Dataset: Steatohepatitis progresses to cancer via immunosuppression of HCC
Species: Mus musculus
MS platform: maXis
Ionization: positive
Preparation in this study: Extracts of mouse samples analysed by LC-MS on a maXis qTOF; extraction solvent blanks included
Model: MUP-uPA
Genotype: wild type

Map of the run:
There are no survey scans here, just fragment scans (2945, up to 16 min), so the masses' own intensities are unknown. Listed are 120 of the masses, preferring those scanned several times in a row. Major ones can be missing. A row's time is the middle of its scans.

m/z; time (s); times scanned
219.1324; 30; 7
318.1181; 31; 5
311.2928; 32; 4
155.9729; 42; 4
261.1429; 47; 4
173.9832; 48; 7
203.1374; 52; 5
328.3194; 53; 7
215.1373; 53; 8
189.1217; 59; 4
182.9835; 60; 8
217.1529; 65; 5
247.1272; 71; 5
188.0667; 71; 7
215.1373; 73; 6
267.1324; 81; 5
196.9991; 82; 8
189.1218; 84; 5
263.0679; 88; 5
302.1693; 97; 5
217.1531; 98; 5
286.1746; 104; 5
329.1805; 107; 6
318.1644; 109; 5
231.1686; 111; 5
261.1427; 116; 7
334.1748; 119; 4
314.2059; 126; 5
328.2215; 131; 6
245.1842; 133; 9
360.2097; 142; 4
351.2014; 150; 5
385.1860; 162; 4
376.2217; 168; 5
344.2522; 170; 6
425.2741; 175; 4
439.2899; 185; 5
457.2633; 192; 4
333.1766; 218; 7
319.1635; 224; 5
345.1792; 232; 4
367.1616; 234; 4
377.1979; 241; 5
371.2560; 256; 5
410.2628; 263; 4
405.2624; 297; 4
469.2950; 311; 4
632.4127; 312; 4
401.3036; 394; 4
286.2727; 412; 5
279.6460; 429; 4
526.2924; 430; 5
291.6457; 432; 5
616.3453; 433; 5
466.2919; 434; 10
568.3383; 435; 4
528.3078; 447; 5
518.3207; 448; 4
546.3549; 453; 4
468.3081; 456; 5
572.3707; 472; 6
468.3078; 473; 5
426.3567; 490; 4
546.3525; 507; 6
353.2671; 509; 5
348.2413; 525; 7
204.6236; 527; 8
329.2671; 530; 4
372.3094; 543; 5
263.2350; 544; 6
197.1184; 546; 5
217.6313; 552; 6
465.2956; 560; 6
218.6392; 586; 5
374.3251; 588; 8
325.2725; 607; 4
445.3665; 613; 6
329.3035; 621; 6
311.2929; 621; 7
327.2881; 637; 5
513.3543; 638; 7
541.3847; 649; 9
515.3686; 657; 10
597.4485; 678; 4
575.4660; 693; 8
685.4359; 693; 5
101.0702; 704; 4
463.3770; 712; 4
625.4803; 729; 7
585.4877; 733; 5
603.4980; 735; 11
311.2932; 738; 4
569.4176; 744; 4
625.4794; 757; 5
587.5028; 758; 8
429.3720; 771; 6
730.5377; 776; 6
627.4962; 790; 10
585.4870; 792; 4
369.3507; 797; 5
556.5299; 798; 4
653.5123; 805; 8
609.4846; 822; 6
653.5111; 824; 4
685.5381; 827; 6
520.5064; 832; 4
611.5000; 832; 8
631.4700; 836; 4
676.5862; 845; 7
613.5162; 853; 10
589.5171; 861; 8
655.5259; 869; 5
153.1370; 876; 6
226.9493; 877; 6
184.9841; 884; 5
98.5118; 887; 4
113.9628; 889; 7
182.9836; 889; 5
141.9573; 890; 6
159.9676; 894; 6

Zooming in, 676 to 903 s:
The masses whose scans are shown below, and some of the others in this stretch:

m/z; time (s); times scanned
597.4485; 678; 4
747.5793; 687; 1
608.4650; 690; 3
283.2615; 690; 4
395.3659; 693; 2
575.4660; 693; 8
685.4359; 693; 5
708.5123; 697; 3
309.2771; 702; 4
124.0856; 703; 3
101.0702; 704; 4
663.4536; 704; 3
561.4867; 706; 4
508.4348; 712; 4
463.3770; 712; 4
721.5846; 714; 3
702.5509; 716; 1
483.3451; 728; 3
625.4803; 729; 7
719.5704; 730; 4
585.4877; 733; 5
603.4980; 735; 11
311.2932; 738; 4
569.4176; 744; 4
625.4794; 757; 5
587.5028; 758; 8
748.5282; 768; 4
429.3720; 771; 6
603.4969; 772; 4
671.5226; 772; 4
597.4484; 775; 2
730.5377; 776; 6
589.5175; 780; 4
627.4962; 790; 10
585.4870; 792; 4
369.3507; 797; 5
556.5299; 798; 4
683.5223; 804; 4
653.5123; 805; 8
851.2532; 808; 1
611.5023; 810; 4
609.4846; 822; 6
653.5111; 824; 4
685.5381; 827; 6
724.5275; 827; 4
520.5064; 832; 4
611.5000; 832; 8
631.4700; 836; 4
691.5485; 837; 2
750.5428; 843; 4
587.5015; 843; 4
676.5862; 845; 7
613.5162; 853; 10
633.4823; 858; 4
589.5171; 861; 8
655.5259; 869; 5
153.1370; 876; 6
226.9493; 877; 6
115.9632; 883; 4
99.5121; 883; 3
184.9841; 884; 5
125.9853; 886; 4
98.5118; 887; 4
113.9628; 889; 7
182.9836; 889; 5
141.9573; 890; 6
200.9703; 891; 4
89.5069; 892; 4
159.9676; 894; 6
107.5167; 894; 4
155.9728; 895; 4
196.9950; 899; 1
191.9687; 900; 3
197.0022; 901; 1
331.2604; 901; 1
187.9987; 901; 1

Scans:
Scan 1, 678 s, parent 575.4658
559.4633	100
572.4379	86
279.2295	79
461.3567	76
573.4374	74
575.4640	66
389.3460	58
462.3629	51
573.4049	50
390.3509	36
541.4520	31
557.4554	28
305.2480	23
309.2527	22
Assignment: Tentative composition C36H63O5+. This scan alone may not settle the call.

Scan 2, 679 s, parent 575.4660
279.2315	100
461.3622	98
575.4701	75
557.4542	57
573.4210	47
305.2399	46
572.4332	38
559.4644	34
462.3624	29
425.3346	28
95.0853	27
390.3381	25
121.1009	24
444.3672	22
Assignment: Tentative composition C36H63O5+. This scan alone may not settle the call.

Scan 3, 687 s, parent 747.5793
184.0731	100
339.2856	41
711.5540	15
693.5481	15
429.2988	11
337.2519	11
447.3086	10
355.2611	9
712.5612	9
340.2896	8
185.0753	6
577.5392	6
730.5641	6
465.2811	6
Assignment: Precursor loses 2 H2O to 711.5540, 3 H2O to 693.5481. No formula scored well. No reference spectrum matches.

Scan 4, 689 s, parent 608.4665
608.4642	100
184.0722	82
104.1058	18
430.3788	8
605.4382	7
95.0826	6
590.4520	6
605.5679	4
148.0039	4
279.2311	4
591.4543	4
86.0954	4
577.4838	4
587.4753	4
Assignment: Tentatively the lipid LPC 24:0 (C32H66NO7P, [M+H]+).
Annotated peaks: 608.4642 = C32H67NO7P+ precursor; 590.4520 = C32H65NO6P+; 279.2311 = C18H31O2+; 184.0722 = C5H15NO4P+; 104.1058 = C5H14NO+; 86.0954 = C5H12N+

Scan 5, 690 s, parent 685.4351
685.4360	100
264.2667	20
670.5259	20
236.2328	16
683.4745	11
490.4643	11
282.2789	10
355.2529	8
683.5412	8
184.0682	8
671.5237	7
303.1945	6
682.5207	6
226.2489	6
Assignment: The ion is C42H63NaO4P+. Another ion of the same compound would help confirm this.

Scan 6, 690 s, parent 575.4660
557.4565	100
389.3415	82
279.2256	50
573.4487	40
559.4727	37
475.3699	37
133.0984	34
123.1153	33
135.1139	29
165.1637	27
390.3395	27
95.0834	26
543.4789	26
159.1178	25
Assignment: Tentative composition C36H63O5+.

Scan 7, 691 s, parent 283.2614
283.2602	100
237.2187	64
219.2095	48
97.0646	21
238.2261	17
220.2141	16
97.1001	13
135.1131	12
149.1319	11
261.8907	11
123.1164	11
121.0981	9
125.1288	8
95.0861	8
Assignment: C18H35O2+; most likely C18H34O2 as [M+H]+. No structure assigned.
Annotated peaks: 283.2602 = C18H35O2+ precursor; 237.2187 = C16H29O+; 219.2095 = C16H27+; 149.1319 = C11H17+; 123.1164 = C9H15+; 97.1001 = C7H13+; 97.0646 = C6H9O+; 95.0861 = C7H11+

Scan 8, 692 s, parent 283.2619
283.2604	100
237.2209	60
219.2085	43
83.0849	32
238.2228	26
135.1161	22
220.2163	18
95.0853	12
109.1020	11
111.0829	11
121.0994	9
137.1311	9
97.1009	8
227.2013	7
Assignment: C18H35O2+; most likely C18H34O2 as [M+H]+. No structure assigned.
Annotated peaks: 283.2604 = C18H35O2+ precursor; 237.2209 = C16H29O+; 227.2013 = C14H27O2+; 219.2085 = C16H27+; 137.1311 = C10H17+; 135.1161 = C10H15+; 121.0994 = C9H13+; 109.1020 = C8H13+; 97.1009 = C7H13+; 95.0853 = C7H11+; 83.0849 = C6H11+

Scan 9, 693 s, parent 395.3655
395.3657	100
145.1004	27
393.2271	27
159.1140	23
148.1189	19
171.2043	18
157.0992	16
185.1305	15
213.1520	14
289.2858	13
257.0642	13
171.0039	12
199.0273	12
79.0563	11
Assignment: Tentative composition C29H47+. This scan alone may not settle the call.

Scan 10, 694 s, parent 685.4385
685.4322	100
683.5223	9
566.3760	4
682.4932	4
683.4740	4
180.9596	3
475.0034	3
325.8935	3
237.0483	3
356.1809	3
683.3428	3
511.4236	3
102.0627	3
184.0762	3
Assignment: The ion is C42H63NaO4P+. Another ion of the same compound would help confirm this.

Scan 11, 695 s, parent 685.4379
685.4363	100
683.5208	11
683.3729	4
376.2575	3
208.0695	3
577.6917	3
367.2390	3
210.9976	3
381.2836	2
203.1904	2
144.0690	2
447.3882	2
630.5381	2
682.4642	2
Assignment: Tentative composition C42H63NaO4P+. Another ion of the same compound would help confirm this.

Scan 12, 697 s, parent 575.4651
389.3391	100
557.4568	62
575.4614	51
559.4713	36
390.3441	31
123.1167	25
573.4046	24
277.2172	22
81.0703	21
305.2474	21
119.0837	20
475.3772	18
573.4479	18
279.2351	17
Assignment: Tentative composition C36H63O5+.
Annotated peaks: 575.4614 = C36H63O5+ precursor; 557.4568 = C36H61O4+; 475.3772 = C30H51O4+; 389.3391 = C26H45O2+; 305.2474 = C20H33O2+; 277.2172 = C18H29O2+; 123.1167 = C9H15+; 119.0837 = C9H11+; 81.0703 = C6H9+

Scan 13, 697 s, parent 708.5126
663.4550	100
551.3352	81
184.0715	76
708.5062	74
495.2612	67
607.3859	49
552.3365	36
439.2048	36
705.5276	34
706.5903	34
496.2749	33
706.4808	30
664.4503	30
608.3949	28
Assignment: Precursor loses C2H7N to 663.4550. Tentative formulas, best first: C37H75NO9P+ 0.24. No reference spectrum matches.

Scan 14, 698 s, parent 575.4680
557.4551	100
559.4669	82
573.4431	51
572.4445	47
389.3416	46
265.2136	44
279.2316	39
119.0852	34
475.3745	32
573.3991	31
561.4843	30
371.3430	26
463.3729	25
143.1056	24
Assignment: Tentative composition C36H63O5+. This scan alone may not settle the call.
Annotated peaks: 557.4551 = C36H61O4+; 475.3745 = C30H51O4+; 463.3729 = C29H51O4+; 389.3416 = C26H45O2+; 279.2316 = C18H31O2+; 265.2136 = C17H29O2+; 143.1056 = C8H15O2+; 119.0852 = C9H11+

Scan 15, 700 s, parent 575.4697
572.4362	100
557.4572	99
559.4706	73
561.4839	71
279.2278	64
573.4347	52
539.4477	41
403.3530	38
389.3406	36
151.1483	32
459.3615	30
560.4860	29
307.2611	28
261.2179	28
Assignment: Tentative composition C36H63O5+. This scan alone may not settle the call.

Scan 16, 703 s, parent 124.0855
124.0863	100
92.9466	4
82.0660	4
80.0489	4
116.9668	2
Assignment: C6H10N3+; most likely C6H9N3 as [M+H]+. No structure assigned.
Annotated peaks: 124.0863 = C6H10N3+ precursor; 82.0660 = C5H8N+; 80.0489 = C5H6N+
Structure candidates for C6H9N3 [M+H]+, most likely first: 2-amino-4,6-dimethylpyrimidine, Cc1cc(C)nc(N)n1, p=0.41; something else, p=0.59

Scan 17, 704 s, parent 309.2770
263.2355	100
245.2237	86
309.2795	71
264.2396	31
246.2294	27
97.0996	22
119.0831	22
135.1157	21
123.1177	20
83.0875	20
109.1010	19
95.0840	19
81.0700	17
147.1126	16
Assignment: C20H37O2+; most likely C20H36O2 as [M+H]+. No structure assigned.
Annotated peaks: 309.2795 = C20H37O2+ precursor; 263.2355 = C18H31O+; 245.2237 = C18H29+; 135.1157 = C10H15+; 123.1177 = C9H15+; 119.0831 = C9H11+; 109.1010 = C8H13+; 97.0996 = C7H13+; 95.0840 = C7H11+; 81.0700 = C6H9+

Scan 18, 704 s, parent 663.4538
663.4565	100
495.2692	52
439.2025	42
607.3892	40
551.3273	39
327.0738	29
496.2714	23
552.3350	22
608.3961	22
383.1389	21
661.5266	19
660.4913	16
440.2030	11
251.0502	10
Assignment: Likely Tris(2,4-di-tert-butylphenyl)phosphate, CC(C)(C)c1ccc(OP(=O)(Oc2ccc(C(C)(C)C)cc2C(C)(C)C)Oc2ccc(C(C)(C)C)cc2C(C)(C)C)c(C(C)(C)C)c1 (C42H63O4P, [M+H]+).
Annotated peaks: 663.4565 = C42H64O4P+ precursor; 607.3892 = C38H56O4P+; 551.3273 = C34H48O4P+; 439.2025 = C26H32O4P+; 383.1389 = C22H24O4P+; 327.0738 = C18H16O4P+
Structure candidates for C42H63O4P [M+H]+, most likely first: Tris(2,4-di-tert-butylphenyl)phosphate, CC(C)(C)c1ccc(OP(=O)(Oc2ccc(C(C)(C)C)cc2C(C)(C)C)Oc2ccc(C(C)(C)C)cc2C(C)(C)C)c(C(C)(C)C)c1, p=0.77; something else, p=0.23

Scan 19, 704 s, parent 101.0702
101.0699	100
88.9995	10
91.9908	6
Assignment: Tentative composition C4H9N2O+. This scan alone may not settle the call.

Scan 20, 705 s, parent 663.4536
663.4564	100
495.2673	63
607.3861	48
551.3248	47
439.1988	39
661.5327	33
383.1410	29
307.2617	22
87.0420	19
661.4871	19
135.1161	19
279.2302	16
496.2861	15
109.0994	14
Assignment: Tentatively Tris(2,4-di-tert-butylphenyl)phosphate, CC(C)(C)c1ccc(OP(=O)(Oc2ccc(C(C)(C)C)cc2C(C)(C)C)Oc2ccc(C(C)(C)C)cc2C(C)(C)C)c(C(C)(C)C)c1 or a related isomer (C42H63O4P, [M+H]+). Class: Organic phosphoric acids and derivatives.
Annotated peaks: 663.4564 = C42H64O4P+ precursor; 607.3861 = C38H56O4P+; 551.3248 = C34H48O4P+; 495.2673 = C30H40O4P+; 439.1988 = C26H32O4P+; 383.1410 = C22H24O4P+; 135.1161 = C10H15+; 109.0994 = C8H13+
Structure candidates for C42H63O4P [M+H]+, most likely first: Tris(2,4-di-tert-butylphenyl)phosphate, CC(C)(C)c1ccc(OP(=O)(Oc2ccc(C(C)(C)C)cc2C(C)(C)C)Oc2ccc(C(C)(C)C)cc2C(C)(C)C)c(C(C)(C)C)c1, p=0.45; tris(2,6-ditert-butylphenyl) phosphate, CC(C)(C)c1cccc(C(C)(C)C)c1OP(=O)(Oc1c(C(C)(C)C)cccc1C(C)(C)C)Oc1c(C(C)(C)C)cccc1C(C)(C)C, p=0.04; something else, p=0.51

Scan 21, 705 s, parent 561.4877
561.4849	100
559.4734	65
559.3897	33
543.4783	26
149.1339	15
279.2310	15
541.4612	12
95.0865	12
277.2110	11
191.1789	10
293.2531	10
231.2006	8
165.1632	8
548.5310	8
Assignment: Tentative composition C36H65O4+. This scan alone may not settle the call.

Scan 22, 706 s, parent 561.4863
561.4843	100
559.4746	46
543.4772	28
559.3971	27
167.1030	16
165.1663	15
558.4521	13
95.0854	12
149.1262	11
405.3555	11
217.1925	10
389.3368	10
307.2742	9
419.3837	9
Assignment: Tentative composition C36H65O4+.

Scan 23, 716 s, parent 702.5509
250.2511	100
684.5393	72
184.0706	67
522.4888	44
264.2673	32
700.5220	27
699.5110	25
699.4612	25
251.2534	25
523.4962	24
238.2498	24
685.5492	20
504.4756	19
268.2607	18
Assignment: Precursor loses H2O to 684.5393, C6H12O6 to 522.4888. No formula scored well. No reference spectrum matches.

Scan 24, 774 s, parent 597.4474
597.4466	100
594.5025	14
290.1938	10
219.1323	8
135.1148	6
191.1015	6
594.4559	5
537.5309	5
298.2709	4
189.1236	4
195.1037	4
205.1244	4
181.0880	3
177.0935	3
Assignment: No formula scored well. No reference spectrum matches.

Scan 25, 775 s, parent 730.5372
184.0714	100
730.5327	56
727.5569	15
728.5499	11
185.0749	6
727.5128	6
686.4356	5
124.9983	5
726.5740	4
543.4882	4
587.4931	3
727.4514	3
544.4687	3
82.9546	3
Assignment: C40H77NO8P+; most likely C40H76NO8P as [M+H]+. No structure assigned.
Annotated peaks: 730.5327 = C40H77NO8P+ precursor; 184.0714 = C5H15NO4P+; 124.9983 = C2H6O4P+

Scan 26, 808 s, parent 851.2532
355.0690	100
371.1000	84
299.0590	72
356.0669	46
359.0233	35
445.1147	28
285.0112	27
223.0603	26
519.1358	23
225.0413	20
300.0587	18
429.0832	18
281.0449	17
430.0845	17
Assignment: Reads as siloxane background ion.

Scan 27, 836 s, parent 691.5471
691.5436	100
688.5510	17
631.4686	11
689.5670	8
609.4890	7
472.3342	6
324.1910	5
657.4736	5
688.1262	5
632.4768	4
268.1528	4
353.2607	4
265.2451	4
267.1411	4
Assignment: Precursor loses C3H9N to 632.4768. No formula scored well. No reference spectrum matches.

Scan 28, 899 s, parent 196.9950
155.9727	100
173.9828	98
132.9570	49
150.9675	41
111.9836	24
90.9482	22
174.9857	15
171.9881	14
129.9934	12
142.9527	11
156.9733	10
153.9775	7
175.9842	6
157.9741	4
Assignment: Reads as inorganic or metal-containing ion.

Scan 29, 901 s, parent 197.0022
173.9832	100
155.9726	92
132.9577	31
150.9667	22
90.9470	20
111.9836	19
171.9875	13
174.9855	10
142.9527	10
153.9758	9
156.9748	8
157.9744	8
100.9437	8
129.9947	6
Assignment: Reads as inorganic or metal-containing ion.

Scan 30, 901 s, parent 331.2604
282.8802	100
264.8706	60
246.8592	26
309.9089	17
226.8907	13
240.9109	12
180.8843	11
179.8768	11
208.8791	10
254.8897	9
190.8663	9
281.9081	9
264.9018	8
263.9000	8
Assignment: Tentative composition C20H36NaO2+. Another ion of the same compound would help confirm this. Some main peaks are unassigned, so the spectrum may be mixed.

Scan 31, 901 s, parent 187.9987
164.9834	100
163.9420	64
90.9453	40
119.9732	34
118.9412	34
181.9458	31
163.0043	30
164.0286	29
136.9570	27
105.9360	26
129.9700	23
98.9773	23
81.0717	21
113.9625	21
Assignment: No formula scored well. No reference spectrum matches.

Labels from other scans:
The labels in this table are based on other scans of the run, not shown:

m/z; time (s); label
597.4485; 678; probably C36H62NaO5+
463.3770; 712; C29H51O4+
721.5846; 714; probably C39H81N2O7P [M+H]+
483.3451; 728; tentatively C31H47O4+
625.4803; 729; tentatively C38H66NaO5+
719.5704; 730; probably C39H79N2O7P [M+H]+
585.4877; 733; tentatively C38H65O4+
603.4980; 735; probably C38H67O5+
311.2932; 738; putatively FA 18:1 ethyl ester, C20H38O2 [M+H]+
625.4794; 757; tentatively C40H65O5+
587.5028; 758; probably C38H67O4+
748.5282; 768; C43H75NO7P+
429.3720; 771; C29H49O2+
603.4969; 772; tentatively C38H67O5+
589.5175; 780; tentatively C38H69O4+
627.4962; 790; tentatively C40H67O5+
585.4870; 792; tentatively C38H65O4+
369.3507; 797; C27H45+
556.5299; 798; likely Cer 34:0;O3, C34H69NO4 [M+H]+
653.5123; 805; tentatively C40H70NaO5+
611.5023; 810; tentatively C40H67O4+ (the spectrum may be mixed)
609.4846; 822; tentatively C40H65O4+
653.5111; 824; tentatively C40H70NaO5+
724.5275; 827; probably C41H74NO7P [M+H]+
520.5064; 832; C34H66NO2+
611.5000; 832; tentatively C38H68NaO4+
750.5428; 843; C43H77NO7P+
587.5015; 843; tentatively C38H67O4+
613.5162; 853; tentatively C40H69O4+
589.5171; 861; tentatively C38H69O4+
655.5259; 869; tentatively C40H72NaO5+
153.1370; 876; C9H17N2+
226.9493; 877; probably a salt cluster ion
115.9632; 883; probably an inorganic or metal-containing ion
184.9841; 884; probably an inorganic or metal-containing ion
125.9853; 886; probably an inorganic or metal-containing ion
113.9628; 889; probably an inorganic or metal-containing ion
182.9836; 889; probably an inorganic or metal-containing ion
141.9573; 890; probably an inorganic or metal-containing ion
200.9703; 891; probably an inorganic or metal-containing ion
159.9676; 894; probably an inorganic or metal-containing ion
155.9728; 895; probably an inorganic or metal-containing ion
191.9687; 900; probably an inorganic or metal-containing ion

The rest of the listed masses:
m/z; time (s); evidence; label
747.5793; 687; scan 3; unlabelled
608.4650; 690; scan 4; tentatively LPC 24:0, C32H66NO7P [M+H]+
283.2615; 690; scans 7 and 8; probably C18H34O2 [M+H]+
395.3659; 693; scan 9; tentatively C29H47+
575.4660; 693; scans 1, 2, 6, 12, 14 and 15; tentatively C36H63O5+
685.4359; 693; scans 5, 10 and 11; probably C42H63NaO4P+
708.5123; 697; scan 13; unlabelled
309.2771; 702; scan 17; probably C20H36O2 [M+H]+
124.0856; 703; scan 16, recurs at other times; probably C6H9N3 [M+H]+ (perhaps background, or a peak's tail)
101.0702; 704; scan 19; tentatively C4H9N2O+
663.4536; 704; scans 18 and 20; likely Tris(2,4-di-tert-butylphenyl)phosphate, C42H63O4P [M+H]+, usually a lab contaminant
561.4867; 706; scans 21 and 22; tentatively C36H65O4+
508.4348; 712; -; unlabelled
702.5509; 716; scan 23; unlabelled
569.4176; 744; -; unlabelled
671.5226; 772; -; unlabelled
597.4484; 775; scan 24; unlabelled
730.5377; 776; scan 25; probably C40H76NO8P [M+H]+
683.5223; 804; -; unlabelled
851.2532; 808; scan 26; probably a siloxane background ion
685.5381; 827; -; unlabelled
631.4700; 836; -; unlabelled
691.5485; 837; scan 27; unlabelled
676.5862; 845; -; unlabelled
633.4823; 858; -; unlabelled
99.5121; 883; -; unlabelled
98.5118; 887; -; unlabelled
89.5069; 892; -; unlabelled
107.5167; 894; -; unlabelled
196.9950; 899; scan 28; probably an inorganic or metal-containing ion
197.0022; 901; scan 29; probably an inorganic or metal-containing ion
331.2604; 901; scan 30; tentatively C20H36NaO2+ (the spectrum may be mixed)
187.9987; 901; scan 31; unlabelled